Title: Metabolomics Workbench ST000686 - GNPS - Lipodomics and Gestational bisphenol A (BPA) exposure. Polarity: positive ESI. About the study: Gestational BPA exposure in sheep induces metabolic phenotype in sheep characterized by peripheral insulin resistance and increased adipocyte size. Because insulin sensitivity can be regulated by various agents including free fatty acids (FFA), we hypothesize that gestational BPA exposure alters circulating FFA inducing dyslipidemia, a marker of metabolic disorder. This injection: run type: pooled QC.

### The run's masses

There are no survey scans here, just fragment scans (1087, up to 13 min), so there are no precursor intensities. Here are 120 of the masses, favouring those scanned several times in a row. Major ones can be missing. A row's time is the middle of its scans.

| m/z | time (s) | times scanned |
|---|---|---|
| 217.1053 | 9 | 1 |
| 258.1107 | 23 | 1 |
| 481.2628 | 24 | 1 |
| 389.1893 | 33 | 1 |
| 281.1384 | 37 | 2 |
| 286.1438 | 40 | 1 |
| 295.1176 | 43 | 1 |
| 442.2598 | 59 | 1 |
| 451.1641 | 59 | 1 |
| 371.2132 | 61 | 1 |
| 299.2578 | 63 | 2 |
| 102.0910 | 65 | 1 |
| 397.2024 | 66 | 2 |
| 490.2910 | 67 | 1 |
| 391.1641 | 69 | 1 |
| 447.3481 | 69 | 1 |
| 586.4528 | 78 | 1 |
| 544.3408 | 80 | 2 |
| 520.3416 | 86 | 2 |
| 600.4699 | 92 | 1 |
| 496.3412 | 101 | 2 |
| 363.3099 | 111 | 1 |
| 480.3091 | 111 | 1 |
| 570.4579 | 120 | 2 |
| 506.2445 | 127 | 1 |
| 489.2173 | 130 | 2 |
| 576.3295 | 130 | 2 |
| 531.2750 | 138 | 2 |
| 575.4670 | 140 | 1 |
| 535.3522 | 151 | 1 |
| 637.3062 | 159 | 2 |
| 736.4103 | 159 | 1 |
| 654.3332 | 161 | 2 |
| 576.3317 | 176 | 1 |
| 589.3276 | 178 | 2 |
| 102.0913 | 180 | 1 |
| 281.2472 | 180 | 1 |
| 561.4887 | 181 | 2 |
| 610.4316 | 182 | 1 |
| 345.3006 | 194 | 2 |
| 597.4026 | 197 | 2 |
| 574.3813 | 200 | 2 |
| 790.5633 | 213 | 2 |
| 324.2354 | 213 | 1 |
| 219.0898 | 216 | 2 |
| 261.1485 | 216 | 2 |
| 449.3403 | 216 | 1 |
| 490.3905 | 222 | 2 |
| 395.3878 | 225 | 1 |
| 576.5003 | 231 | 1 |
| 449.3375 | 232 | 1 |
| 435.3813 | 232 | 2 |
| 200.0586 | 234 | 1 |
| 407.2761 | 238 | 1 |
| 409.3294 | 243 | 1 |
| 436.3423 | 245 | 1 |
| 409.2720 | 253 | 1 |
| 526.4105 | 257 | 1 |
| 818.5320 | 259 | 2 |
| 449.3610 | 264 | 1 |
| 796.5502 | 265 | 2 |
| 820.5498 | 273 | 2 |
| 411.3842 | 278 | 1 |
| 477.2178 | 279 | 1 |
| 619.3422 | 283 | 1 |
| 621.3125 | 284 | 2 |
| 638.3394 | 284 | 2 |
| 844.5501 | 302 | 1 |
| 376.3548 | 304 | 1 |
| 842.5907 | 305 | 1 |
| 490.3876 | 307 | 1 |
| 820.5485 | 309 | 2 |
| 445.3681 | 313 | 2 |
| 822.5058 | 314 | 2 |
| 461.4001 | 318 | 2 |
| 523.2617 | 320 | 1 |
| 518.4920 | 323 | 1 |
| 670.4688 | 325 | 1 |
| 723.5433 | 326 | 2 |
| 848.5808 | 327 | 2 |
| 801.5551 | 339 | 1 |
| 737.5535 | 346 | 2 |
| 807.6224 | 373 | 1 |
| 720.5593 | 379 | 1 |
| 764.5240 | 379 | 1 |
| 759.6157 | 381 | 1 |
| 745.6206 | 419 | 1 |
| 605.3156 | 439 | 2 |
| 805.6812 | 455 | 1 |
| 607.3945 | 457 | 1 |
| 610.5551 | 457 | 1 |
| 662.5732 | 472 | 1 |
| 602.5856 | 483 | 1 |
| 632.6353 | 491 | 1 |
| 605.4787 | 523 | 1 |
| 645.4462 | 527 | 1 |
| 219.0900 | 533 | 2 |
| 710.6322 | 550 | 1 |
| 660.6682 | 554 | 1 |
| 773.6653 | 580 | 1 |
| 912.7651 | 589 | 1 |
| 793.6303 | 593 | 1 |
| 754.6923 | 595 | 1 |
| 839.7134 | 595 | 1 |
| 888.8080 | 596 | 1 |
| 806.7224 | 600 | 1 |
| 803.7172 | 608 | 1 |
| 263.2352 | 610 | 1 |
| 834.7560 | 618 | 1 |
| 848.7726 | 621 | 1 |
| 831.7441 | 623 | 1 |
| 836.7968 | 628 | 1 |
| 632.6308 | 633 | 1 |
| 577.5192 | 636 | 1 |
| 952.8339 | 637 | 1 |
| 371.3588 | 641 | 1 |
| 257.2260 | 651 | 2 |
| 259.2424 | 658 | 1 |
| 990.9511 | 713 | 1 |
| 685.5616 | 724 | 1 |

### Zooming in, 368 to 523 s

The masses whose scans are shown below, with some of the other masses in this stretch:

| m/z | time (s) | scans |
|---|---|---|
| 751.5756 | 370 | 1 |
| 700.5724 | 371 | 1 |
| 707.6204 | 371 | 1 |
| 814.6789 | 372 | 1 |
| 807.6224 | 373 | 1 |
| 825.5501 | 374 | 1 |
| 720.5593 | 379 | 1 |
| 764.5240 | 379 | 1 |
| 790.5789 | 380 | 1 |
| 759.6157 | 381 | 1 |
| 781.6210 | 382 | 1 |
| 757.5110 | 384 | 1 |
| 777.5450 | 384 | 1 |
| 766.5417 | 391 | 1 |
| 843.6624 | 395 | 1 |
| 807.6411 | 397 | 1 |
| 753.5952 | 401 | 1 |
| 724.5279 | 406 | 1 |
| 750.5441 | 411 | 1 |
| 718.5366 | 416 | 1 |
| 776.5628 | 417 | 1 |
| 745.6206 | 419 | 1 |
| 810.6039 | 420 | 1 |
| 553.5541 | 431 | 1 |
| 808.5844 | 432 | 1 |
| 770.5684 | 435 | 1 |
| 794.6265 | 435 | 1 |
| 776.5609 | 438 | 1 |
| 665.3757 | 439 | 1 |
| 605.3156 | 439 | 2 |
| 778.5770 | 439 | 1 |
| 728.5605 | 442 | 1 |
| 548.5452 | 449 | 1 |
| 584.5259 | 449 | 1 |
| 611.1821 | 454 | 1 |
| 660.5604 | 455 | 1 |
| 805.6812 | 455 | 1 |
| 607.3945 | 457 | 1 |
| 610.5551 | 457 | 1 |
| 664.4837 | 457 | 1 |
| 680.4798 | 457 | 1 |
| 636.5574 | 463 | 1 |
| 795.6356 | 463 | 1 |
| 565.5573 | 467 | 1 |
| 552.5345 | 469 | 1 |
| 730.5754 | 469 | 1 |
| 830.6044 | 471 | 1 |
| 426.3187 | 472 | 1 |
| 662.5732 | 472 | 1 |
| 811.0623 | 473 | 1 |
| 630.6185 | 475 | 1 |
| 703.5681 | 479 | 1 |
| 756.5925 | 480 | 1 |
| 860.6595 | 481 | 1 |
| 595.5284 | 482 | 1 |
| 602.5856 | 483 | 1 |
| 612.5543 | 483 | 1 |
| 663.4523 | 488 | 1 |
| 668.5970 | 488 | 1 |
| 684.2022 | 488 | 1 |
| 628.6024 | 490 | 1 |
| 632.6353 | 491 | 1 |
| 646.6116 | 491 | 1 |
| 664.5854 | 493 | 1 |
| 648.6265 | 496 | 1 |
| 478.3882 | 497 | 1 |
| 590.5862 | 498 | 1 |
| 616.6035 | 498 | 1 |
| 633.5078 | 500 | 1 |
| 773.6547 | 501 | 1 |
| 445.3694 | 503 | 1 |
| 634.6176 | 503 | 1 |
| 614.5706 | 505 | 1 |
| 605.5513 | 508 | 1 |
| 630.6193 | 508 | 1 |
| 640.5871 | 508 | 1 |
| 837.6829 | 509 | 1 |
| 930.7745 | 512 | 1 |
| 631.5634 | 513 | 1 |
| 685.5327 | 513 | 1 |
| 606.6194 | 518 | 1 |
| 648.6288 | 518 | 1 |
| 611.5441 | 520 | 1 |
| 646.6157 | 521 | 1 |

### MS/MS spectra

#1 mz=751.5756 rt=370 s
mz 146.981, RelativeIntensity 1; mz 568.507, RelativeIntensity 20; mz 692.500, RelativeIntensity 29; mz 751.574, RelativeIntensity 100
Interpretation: Neutral losses: C3H9N to 692.500. Likely formula C41H81N2O6P ([M+Na]+, ion C41H81N2NaO6P+). Confidence 0.82.

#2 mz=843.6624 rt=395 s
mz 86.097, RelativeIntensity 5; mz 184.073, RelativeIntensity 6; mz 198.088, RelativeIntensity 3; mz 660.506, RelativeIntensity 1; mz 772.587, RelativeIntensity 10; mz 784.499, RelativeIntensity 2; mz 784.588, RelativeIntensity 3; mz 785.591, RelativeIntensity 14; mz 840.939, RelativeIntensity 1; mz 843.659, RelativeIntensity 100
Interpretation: Neutral losses: C3H9N to 784.588. Small ions: 86.097 C5H12N+.

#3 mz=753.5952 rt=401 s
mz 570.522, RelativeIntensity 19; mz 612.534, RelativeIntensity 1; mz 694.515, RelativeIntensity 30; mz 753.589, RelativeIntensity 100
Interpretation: Probably SM 36:1;O2, C41H83N2O6P, as [M+Na]+. Confidence 0.90.

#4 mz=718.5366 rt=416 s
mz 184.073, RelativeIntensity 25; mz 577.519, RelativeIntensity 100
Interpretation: Tentative composition C39H77NO8P+. Confidence 0.81. Class: Glycerophospholipids.

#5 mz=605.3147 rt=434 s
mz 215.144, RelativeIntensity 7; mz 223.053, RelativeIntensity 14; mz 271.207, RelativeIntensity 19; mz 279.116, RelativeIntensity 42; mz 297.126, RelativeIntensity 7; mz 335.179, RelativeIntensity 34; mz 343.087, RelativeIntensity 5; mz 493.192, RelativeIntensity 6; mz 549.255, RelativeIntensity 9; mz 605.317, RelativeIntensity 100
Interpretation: Assigned ions: 549.255 C29H43O6P2+, 493.192 C25H35O6P2+, 279.116 C22H15+, 215.144 C15H19O+. Likely Bis (2,4-di-tert-butylphenyl) pentaerythritol diphosphite, CC(C)(C)c1ccc(OP2OCC3(CO2)COP(Oc2ccc(C(C)(C)C)cc2C(C)(C)C)OC3)c(C(C)(C)C)c1 (C33H50O6P2, [M+H]+). Confidence 0.78.
Candidates for C33H50O6P2 [M+H]+, with the chance of each:
- Bis (2,4-di-tert-butylphenyl) pentaerythritol diphosphite, CC(C)(C)c1ccc(OP2OCC3(CO2)COP(Oc2ccc(C(C)(C)C)cc2C(C)(C)C)OC3)c(C(C)(C)C)c1, p=78%
- none of these, p=22%

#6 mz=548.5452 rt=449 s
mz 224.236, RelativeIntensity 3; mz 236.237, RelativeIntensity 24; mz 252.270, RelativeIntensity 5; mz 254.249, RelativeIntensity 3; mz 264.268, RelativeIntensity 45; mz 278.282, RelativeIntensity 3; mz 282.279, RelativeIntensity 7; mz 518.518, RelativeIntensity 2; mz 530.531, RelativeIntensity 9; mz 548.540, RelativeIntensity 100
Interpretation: Assigned ions: 530.531 C36H68NO+, 264.268 C18H34N+, 236.237 C16H30N+. Tentatively the lipid Cer 36:1;O2 (C36H71NO3, [M+H-H2O]+). Confidence 0.54.

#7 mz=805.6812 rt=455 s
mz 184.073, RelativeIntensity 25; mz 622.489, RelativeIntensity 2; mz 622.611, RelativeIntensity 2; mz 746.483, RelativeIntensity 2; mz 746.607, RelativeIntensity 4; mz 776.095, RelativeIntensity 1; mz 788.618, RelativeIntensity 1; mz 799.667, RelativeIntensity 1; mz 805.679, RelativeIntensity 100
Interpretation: Neutral losses: C3H9N to 746.607. Peaks explained: 746.607 C42H85NO7P+, 622.611 C40H80NO3+, 184.073 C5H15NO4P+. Tentative composition C45H94N2O7P+. Confidence 0.59.

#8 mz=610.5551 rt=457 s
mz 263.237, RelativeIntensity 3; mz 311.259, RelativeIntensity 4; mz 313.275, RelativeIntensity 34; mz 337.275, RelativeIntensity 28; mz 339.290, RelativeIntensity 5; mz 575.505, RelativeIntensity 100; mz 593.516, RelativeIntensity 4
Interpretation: Formula candidates: C41H72NO2+ 0.80.

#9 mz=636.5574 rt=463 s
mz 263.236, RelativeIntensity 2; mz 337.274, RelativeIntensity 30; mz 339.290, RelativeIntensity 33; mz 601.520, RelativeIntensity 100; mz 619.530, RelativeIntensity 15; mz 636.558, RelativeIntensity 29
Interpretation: Lipid: DG 18:1_18:2 (C39H70O5, [M+NH4]+).

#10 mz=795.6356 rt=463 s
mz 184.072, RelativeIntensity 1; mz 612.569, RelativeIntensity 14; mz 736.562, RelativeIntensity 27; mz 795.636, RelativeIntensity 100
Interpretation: Likely formula C44H89N2O6P ([M+Na]+, ion C44H89N2NaO6P+). Confidence 0.95.

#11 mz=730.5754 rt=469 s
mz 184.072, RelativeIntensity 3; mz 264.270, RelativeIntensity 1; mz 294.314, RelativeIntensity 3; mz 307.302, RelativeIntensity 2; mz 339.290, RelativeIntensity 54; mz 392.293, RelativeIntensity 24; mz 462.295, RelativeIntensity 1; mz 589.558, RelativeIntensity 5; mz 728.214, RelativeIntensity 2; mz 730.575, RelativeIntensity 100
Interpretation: Composition C41H81NO7P+; not identified further. Confidence 1.00.

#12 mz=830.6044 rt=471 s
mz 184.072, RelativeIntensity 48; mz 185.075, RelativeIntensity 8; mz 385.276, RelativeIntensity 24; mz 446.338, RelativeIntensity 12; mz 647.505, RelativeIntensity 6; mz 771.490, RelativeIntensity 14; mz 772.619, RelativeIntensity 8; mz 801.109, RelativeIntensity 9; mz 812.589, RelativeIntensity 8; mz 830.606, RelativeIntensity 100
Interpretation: Composition C49H85NO7P+; not identified further. Confidence 0.99.

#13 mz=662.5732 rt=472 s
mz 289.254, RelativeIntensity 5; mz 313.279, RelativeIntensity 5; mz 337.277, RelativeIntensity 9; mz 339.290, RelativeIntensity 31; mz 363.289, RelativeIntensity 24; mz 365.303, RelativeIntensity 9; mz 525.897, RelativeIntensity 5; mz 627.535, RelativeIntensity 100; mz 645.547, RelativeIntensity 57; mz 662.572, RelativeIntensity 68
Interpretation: Fragment formulas: 645.547 C41H73O5+, 627.535 C41H71O4+, 339.290 C21H39O3+. The fragments point to diacylglycerol: DG 18:1_20:3, C41H72O5, [M+NH4]+. Double-bond positions are not determined.

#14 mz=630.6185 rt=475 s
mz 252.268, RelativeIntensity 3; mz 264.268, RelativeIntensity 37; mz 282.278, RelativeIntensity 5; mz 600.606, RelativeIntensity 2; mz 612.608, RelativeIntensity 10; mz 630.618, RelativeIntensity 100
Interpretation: Fragments: 612.608 C42H78NO+, 282.278 C18H36NO+, 264.268 C18H34N+. Composition C42H80NO2+; not identified further. Confidence 1.00.

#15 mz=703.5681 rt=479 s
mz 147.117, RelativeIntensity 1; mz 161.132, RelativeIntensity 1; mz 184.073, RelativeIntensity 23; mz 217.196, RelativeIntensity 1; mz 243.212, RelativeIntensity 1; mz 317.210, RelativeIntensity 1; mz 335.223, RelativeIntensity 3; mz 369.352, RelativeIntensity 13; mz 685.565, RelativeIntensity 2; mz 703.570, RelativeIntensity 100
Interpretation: Small ions: 161.132 C12H17+. Formula candidates: C47H75O4+ 0.34.

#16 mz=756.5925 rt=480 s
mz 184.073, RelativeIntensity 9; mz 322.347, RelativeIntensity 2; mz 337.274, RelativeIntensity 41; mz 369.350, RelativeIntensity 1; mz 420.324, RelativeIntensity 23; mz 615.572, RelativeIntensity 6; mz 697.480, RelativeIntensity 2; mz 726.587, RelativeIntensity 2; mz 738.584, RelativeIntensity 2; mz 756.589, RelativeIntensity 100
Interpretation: Assigned ions: 615.572 C41H75O3+, 420.324 C22H47NO4P+, 337.274 C21H37O3+, 184.073 C5H15NO4P+. Composition C43H83NO7P+; not identified further. Confidence 1.00.

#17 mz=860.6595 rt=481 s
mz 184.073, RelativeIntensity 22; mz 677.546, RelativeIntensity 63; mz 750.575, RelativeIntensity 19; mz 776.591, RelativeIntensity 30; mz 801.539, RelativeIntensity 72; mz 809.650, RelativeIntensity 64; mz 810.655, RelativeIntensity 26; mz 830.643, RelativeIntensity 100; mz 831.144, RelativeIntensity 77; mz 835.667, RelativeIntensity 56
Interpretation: Neutral losses: CH2O to 830.643. Tentative composition C49H91NNaO9+. This ion alone may not settle the call. Confidence 0.50.

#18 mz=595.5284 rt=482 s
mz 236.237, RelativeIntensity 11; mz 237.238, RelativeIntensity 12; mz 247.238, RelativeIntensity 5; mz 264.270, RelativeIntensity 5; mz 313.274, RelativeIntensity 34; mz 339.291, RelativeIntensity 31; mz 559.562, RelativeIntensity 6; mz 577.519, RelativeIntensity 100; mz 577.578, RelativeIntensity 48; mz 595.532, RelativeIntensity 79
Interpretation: Fragment formulas: 577.519 C37H69O4+, 339.291 C21H39O3+, 313.274 C19H37O3+. Likely formula C37H70O5 ([M+H]+, ion C37H71O5+). Confidence 0.99.

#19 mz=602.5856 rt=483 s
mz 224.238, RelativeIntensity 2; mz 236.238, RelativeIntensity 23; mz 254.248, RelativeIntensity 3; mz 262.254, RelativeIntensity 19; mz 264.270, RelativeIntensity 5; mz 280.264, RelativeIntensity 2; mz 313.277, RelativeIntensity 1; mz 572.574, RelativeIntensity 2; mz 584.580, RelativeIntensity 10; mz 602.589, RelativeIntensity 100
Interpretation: Tentatively the lipid Cer 40:2;O2 (C40H77NO3, [M+H-H2O]+). Confidence 0.52.

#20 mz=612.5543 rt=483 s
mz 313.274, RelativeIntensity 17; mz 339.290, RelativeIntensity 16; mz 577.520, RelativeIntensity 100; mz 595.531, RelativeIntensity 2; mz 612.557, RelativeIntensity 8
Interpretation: Comes out with scan 18, and the two masses fit one molecule, C37H70O5, as [M+H]+ there and [M+NH4]+ here. So this ion is probably C37H74NO5+.

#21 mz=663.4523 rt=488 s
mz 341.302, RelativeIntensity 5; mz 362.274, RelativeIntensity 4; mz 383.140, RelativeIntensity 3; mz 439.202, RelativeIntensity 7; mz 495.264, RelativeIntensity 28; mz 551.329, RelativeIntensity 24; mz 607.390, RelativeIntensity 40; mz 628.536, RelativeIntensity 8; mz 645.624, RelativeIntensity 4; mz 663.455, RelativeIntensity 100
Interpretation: Neutral losses: C4H8 to 607.390. Fragments: 607.390 C38H56O4P+, 551.329 C34H48O4P+, 495.264 C30H40O4P+, 439.202 C26H32O4P+. Tentatively Tris(2,4-di-tert-butylphenyl)phosphate, CC(C)(C)c1ccc(OP(=O)(Oc2ccc(C(C)(C)C)cc2C(C)(C)C)Oc2ccc(C(C)(C)C)cc2C(C)(C)C)c(C(C)(C)C)c1 (C42H63O4P, [M+H]+). Confidence 0.60.
Candidates for C42H63O4P [M+H]+, with the chance of each:
- Tris(2,4-di-tert-butylphenyl)phosphate, CC(C)(C)c1ccc(OP(=O)(Oc2ccc(C(C)(C)C)cc2C(C)(C)C)Oc2ccc(C(C)(C)C)cc2C(C)(C)C)c(C(C)(C)C)c1, p=60%
- tris(3,5-ditert-butylphenyl) phosphate, CC(C)(C)c1cc(OP(=O)(Oc2cc(C(C)(C)C)cc(C(C)(C)C)c2)Oc2cc(C(C)(C)C)cc(C(C)(C)C)c2)cc(C(C)(C)C)c1, p=4%
- none of these, p=36%

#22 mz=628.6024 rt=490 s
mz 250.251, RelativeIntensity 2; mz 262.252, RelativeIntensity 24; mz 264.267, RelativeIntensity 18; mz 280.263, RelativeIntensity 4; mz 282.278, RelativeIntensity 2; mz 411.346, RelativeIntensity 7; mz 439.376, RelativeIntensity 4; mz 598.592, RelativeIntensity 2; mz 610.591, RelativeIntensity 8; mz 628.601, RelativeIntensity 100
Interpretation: Composition C42H78NO2+; not identified further. Confidence 0.99.

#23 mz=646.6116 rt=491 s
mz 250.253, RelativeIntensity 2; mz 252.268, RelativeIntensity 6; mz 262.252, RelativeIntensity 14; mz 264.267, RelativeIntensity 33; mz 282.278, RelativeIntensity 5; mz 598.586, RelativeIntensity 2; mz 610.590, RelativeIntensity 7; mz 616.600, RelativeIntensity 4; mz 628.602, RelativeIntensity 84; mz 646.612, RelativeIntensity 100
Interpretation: Fragments are those of a ceramide. Mass fits Cer 42:3;O2, C42H79NO3, as [M+H]+.

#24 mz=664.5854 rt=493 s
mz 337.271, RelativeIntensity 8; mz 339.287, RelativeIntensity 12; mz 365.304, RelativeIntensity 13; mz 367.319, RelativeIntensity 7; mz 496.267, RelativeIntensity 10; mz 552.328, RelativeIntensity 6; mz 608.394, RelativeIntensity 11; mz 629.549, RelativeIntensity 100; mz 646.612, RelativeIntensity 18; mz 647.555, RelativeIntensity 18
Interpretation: Tentative composition C41H78NO5+.

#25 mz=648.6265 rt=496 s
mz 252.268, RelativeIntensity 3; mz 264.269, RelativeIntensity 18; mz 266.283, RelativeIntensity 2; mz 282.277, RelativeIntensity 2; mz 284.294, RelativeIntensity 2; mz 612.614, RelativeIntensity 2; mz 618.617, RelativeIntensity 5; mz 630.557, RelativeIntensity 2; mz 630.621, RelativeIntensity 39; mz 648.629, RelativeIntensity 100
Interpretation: Lipid: Cer 18:1;O2/24:1 (C42H81NO3, [M+H]+).

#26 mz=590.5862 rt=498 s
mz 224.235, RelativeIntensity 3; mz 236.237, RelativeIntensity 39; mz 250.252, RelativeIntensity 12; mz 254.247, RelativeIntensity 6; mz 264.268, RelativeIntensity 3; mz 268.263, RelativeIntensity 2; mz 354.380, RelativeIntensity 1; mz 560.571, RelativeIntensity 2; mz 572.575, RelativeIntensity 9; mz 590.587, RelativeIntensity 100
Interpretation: Composition C39H76NO2+; not identified further. Confidence 0.99. Class: Sphingolipids.

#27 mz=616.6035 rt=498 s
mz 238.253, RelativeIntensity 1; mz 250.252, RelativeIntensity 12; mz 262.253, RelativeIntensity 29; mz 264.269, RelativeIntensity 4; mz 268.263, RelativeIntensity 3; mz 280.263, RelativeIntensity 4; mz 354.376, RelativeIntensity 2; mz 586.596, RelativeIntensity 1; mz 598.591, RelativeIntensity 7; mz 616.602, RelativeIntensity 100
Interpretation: Assigned product ions: 262.253 C18H32N+, 250.252 C17H32N+. Composition C41H78NO2+; not identified further. Confidence 1.00. Class: Fatty Acyls.

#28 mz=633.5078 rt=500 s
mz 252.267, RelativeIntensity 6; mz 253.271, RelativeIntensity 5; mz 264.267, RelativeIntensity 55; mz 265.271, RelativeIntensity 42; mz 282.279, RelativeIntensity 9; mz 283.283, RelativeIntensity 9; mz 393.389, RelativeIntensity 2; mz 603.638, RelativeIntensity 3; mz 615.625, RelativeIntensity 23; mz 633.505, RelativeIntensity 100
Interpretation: Composition C37H70NaO6+; not identified further. This ion alone may not settle the call.

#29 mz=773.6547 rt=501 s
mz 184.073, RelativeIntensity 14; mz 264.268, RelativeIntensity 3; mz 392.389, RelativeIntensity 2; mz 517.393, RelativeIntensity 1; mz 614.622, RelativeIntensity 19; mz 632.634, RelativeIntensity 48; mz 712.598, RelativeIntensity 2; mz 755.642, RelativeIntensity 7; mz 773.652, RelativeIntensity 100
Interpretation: Composition C44H90N2O6P+; not identified further. Confidence 1.00.

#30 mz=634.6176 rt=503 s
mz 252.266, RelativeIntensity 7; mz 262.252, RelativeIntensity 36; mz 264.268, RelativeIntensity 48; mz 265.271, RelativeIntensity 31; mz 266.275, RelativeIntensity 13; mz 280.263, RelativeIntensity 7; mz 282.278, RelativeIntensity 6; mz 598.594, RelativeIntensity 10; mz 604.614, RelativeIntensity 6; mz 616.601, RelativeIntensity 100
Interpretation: Lipid: Cer 41:2;O2 (C41H79NO3, [M+H]+).

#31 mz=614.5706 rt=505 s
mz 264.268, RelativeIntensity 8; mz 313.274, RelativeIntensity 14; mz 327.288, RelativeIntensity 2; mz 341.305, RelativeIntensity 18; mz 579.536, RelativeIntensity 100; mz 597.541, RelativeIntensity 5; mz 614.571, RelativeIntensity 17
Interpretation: Assigned product ions: 579.536 C37H71O4+, 341.305 C21H41O3+, 327.288 C20H39O3+, 313.274 C19H37O3+. [M+NH4]+ of C37H72O5. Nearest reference: DG 16:0_18:0; the fit is partial.

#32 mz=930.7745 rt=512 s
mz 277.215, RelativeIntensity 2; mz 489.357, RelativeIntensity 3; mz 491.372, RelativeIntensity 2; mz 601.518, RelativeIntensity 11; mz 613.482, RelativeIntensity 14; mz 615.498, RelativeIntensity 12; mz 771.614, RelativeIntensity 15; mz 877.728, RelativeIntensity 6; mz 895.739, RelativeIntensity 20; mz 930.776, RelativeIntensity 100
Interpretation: Likely formula C57H100O8 ([M+NH4]+, ion C57H104NO8+). Confidence 0.94.

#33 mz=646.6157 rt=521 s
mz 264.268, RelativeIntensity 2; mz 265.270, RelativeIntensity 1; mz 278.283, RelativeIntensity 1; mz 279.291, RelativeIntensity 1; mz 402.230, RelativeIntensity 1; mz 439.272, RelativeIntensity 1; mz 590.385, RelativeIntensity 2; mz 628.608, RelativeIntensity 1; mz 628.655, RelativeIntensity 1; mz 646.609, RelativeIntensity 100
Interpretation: Tentative composition C40H81NNaO3+. This ion alone may not settle the call.

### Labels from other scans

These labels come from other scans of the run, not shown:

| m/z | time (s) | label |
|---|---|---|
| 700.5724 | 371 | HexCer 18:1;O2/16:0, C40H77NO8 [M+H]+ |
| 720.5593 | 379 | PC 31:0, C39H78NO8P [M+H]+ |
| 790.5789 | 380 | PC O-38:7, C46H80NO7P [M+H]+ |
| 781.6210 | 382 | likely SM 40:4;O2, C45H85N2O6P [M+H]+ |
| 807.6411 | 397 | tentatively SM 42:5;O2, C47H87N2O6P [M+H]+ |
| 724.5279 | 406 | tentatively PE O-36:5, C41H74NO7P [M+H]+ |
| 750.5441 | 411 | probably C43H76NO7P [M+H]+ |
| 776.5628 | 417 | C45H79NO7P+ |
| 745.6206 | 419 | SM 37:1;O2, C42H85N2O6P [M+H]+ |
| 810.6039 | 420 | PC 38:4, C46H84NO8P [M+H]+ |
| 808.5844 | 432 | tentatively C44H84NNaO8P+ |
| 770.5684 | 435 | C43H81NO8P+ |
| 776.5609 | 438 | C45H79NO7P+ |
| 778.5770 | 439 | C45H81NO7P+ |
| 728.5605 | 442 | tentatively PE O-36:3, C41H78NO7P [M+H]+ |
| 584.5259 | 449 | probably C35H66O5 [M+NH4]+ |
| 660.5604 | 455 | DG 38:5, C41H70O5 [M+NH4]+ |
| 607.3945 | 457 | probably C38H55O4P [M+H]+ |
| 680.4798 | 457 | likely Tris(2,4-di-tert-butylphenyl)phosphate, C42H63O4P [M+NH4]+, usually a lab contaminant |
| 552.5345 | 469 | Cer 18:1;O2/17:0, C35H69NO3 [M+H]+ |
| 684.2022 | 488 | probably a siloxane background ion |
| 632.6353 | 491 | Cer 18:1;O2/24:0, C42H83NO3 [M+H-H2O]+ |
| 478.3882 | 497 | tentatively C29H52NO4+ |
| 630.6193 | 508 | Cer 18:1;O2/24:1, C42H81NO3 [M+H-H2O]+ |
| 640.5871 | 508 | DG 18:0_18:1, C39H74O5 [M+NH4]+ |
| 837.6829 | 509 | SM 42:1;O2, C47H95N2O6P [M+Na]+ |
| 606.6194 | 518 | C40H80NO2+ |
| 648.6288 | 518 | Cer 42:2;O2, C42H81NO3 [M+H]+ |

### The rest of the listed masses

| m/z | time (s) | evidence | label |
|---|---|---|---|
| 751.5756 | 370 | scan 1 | probably C41H81N2O6P [M+Na]+ |
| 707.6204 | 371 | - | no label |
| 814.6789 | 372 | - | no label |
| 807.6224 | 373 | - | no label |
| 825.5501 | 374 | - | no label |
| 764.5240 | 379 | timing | probably [M+2Na-H]+ of the molecule that gives 720.5593 (PC 31:0) |
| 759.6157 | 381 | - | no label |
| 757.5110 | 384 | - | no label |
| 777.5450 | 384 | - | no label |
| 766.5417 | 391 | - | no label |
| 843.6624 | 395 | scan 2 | no label |
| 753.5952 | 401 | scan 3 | likely SM 36:1;O2, C41H83N2O6P [M+Na]+ |
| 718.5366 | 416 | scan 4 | tentatively C39H77NO8P+ |
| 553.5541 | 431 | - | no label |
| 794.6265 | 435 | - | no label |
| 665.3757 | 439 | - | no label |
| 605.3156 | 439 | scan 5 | likely Bis (2,4-di-tert-butylphenyl) pentaerythritol diphosphite, C33H50O6P2 [M+H]+, usually a lab contaminant |
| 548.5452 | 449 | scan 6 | tentatively Cer 36:1;O2, C36H71NO3 [M+H-H2O]+ |
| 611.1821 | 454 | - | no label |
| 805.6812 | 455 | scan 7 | tentatively C45H94N2O7P+ |
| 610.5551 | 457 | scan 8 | no label |
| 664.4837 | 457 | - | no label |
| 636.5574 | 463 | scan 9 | DG 18:1_18:2, C39H70O5 [M+NH4]+ |
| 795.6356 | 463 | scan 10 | probably C44H89N2O6P [M+Na]+ |
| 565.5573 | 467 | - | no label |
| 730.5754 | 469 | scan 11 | C41H81NO7P+ |
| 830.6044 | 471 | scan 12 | C49H85NO7P+ |
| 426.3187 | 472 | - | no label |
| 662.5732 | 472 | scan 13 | DG 18:1_20:3, C41H72O5 [M+NH4]+ |
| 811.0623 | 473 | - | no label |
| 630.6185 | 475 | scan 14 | C42H80NO2+ |
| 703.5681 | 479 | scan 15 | no label |
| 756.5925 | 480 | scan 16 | C43H83NO7P+ |
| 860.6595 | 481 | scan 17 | tentatively C49H91NNaO9+ |
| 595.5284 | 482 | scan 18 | probably C37H70O5 [M+H]+ |
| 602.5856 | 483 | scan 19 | tentatively Cer 40:2;O2, C40H77NO3 [M+H-H2O]+ |
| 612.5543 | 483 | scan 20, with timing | probably [M+NH4]+ of the molecule that gives 595.5284 (C37H70O5) |
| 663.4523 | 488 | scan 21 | tentatively Tris(2,4-di-tert-butylphenyl)phosphate, C42H63O4P [M+H]+, usually a lab contaminant |
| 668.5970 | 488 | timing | probably [M+Na]+ of the molecule that gives 646.6116 (Cer 42:3;O2) |
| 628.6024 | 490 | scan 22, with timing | probably [M+H-H2O]+ of the molecule that gives 646.6116 (Cer 42:3;O2) |
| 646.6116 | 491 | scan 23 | Cer 42:3;O2, C42H79NO3 [M+H]+ |
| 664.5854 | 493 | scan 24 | tentatively C41H78NO5+ |
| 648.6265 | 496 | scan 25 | Cer 18:1;O2/24:1, C42H81NO3 [M+H]+ |
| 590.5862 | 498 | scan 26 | C39H76NO2+ |
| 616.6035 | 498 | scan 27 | C41H78NO2+ |
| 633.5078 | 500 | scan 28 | probably C37H70NaO6+ |
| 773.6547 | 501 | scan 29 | C44H90N2O6P+ |
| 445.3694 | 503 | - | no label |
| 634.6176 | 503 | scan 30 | Cer 41:2;O2, C41H79NO3 [M+H]+ |
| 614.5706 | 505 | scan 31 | tentatively DG 16:0_18:0 or an isomer, C37H72O5 [M+NH4]+ |
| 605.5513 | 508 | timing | probably [M+H-H2O]+ of the molecule that gives 640.5871 (DG 18:0_18:1) |
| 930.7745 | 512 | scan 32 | probably C57H100O8 [M+NH4]+ |
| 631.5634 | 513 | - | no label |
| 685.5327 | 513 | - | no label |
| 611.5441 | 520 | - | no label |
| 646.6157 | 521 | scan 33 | tentatively C40H81NNaO3+ |

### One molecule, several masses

- At 379 s, 2 masses probably come from one molecule, PC 31:0 (C39H78NO8P): 720.5593 [M+H]+ and 764.5240 [M+2Na-H]+.
- At 482 s, 2 masses probably come from one molecule, C37H70O5: 595.5284 [M+H]+ and 612.5543 [M+NH4]+.
- At 491 s, 3 masses probably come from one molecule, Cer 42:3;O2 (C42H79NO3): 646.6116 [M+H]+, 668.5970 [M+Na]+ and 628.6024 [M+H-H2O]+.
- At 508 s, 2 masses probably come from one molecule, DG 18:0_18:1 (C39H74O5): 640.5871 [M+NH4]+ and 605.5513 [M+H-H2O]+.